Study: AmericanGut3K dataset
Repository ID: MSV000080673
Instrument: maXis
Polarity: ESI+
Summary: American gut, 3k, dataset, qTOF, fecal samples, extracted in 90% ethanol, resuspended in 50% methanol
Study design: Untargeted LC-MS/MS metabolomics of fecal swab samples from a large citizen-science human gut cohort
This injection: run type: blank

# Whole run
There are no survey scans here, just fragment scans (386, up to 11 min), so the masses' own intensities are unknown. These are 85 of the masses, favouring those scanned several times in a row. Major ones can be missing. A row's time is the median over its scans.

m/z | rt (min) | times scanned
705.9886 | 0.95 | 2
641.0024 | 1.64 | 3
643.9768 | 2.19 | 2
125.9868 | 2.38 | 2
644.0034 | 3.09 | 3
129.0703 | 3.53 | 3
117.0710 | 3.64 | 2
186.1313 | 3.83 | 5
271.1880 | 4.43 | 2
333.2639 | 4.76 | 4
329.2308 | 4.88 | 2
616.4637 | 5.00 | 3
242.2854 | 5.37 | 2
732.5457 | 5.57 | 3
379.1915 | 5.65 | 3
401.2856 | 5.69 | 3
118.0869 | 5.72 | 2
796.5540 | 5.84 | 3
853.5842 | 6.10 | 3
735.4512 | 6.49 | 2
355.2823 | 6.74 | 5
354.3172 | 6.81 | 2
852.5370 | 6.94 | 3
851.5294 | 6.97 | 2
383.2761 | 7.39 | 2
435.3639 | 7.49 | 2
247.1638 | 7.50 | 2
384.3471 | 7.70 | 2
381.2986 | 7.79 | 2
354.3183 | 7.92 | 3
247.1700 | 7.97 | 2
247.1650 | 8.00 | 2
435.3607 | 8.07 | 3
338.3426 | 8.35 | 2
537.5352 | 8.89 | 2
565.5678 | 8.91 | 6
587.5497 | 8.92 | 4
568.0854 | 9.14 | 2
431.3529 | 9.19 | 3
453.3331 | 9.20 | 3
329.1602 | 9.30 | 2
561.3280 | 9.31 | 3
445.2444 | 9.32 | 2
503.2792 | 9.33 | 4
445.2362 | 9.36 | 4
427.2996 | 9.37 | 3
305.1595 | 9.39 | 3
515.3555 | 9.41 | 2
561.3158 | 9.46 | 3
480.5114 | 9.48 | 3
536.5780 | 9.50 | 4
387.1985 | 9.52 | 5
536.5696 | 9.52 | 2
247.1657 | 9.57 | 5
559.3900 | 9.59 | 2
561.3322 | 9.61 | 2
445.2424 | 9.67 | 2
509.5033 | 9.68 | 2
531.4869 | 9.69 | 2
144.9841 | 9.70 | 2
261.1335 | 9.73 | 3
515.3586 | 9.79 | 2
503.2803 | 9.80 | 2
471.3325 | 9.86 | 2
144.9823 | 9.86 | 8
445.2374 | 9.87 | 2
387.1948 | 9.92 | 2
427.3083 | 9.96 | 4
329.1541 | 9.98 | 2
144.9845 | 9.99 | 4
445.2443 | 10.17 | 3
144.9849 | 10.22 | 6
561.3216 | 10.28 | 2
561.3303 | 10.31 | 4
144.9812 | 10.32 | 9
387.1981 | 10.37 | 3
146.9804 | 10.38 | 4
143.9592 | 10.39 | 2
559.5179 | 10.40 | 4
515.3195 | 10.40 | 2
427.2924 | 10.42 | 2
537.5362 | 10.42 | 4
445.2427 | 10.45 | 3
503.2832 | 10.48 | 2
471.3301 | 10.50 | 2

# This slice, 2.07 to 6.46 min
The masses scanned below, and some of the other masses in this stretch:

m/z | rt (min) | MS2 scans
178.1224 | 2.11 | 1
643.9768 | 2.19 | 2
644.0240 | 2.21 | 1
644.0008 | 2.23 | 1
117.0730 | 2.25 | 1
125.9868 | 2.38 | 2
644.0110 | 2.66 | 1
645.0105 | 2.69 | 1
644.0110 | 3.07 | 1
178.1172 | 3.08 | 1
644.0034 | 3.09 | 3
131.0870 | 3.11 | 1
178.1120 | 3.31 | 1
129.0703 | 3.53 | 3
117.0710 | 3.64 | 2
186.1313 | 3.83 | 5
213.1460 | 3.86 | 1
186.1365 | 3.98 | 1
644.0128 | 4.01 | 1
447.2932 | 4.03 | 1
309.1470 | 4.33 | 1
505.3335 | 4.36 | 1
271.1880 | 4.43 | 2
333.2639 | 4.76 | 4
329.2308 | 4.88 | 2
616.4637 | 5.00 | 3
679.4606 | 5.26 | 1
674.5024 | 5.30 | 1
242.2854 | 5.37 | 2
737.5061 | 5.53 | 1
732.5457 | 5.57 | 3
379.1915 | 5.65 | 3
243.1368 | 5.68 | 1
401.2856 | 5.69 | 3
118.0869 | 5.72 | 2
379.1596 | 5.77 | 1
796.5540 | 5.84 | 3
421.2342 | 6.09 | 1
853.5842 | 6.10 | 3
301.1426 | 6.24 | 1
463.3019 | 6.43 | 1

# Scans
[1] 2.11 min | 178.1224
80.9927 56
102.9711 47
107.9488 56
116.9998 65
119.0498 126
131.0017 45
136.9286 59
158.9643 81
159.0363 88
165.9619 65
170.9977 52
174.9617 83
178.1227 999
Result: Tentative composition C11H16NO+.

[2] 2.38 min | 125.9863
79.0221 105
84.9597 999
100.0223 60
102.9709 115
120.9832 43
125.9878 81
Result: Likely calcium adduct ion: CaC3H4NO2+. Confidence 0.59.

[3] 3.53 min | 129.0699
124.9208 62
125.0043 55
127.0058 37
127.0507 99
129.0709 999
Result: Tentative composition C10H9+.

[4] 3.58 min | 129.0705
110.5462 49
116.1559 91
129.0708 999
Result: Tentative composition C10H9+. This scan alone may not settle the call.

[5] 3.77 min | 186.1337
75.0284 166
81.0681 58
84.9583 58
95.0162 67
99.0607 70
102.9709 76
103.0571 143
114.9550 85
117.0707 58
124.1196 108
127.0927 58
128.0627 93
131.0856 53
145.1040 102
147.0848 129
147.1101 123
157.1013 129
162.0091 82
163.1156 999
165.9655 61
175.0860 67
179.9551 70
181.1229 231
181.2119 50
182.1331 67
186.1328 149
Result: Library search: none. No confident formula.

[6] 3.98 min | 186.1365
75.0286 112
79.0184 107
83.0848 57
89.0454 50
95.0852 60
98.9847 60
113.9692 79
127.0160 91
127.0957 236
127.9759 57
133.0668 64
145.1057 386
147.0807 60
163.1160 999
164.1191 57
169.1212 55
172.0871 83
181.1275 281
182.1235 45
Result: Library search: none. No confident formula.

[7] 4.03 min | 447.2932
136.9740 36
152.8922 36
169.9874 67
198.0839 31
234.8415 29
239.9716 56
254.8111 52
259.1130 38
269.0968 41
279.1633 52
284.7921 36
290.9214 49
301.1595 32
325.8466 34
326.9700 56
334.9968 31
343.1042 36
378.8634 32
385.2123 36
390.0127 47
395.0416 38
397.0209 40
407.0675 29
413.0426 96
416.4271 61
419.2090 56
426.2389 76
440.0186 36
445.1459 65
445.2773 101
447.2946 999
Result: Tentative composition C21H44NaO8+. This ion alone may not settle the call.

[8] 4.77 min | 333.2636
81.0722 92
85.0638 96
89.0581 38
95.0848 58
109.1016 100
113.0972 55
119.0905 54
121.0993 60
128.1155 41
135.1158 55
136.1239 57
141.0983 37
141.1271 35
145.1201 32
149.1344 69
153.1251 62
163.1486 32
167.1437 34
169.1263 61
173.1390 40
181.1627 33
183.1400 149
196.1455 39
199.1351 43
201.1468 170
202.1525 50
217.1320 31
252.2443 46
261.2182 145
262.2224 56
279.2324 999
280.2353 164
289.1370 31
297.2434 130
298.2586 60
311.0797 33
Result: Likely formula C18H36O5 ([M+H]+, ion C18H37O5+). This scan alone may not settle the call. Confidence 0.76.
Peak assignments:
  85.0638 = C5H9O+
  95.0848 = C7H11+
  109.1016 = C8H13+
  135.1158 = C10H15+
  201.1468 = C11H21O3+
  279.2324 = C18H31O2+ (loss of 3 H2O)
  297.2434 = C18H33O3+ (loss of 2 H2O)
Chance of each structure for C18H36O5 [M+H]+:
  Isophloionolic acid, O=C(O)CCCCCCCC(O)C(O)CCCCCCCCO 0.13
  9,10,13-trihydroxystearic acid, CCCCCC(O)CCC(O)C(O)CCCCCCCC(=O)O 0.05
  9,10,12-trihydroxyoctadecanoic acid, CCCCCCC(O)CC(O)C(O)CCCCCCCC(=O)O 0.04
  something else 0.78

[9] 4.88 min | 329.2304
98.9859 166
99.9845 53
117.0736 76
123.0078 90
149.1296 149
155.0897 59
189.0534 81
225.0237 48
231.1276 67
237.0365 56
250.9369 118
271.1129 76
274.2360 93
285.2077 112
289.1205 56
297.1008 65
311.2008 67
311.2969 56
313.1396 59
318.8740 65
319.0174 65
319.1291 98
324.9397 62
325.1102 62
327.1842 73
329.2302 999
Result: Tentative composition C18H33O5+. This scan alone may not settle the call.

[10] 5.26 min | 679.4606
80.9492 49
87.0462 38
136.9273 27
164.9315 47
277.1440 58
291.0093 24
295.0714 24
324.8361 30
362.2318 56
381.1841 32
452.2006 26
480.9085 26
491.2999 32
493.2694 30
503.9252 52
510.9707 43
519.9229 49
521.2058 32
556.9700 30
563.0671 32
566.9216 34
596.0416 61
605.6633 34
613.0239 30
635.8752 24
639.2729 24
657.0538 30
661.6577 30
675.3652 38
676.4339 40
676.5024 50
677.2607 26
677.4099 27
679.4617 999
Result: Tentative composition C33H68NaO12+. This ion alone may not settle the call.

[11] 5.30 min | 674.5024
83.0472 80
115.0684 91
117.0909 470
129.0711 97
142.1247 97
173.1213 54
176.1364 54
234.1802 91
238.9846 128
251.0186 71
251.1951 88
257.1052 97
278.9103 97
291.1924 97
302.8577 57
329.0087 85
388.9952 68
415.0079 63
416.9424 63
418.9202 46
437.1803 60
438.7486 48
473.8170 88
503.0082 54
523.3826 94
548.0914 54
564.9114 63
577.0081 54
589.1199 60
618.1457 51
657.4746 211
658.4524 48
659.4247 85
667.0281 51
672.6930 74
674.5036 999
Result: Ion formula C33H72NO12+; adduct and structure open. This scan alone may not settle the call.

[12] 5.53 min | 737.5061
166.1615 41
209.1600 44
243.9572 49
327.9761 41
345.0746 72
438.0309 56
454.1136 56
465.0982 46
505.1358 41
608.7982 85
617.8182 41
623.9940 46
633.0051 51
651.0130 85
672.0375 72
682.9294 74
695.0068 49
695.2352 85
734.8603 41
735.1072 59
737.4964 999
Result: Tentative composition C36H74NaO13+. This ion alone may not settle the call.

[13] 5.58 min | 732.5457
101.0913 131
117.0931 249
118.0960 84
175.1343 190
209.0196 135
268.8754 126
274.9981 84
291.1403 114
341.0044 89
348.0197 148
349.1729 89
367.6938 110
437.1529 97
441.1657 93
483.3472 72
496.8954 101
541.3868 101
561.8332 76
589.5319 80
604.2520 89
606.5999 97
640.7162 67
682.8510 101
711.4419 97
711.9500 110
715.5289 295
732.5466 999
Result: Tentative composition C36H78NO13+. This scan alone may not settle the call.

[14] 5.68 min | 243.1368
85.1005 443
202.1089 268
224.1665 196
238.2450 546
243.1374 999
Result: Tentative composition C14H20NaO2+. This scan alone may not settle the call.

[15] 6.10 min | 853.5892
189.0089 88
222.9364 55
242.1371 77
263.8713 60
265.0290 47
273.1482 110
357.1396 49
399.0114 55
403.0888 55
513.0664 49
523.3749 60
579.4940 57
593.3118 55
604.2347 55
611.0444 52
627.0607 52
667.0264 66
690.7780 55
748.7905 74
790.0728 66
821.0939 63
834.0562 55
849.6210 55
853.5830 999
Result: Tentative composition C42H86NaO15+. This ion alone may not settle the call.

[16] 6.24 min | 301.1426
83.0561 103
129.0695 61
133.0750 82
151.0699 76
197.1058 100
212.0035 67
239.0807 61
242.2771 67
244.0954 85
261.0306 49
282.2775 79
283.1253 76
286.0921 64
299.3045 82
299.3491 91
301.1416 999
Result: Tentative composition C16H22NaO4+. This scan alone may not settle the call.

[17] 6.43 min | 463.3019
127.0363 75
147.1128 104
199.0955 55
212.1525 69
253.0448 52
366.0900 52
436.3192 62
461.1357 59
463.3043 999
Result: Tentative composition C25H44NaO6+. This ion alone may not settle the call.

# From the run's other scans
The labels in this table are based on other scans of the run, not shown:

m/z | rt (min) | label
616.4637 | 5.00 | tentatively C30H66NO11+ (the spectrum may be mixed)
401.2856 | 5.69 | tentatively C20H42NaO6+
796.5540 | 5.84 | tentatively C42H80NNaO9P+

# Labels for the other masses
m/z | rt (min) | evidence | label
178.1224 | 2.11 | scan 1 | tentatively C11H16NO+
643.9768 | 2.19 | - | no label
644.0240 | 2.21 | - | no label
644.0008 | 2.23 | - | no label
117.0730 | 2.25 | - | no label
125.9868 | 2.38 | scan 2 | probably a calcium adduct ion
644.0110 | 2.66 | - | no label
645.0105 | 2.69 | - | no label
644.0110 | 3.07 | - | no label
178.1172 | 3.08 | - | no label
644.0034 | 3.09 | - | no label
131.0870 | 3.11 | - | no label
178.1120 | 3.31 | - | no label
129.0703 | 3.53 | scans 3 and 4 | tentatively C10H9+
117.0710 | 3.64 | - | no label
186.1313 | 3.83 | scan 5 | no label
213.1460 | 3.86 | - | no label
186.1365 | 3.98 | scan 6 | no label
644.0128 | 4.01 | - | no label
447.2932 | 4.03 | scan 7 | tentatively C21H44NaO8+
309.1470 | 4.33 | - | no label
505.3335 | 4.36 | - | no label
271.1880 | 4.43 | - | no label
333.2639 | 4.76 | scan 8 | probably C18H36O5 [M+H]+
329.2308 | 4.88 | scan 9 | tentatively C18H33O5+
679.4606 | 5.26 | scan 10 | tentatively C33H68NaO12+
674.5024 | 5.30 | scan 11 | probably C33H72NO12+
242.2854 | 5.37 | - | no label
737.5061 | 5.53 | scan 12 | tentatively C36H74NaO13+
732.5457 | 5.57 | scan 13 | tentatively C36H78NO13+
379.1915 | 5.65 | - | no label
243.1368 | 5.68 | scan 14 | tentatively C14H20NaO2+
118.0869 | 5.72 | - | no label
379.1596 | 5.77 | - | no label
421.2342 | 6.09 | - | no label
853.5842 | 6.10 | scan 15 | tentatively C42H86NaO15+
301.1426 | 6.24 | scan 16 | tentatively C16H22NaO4+
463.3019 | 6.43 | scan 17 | tentatively C25H44NaO6+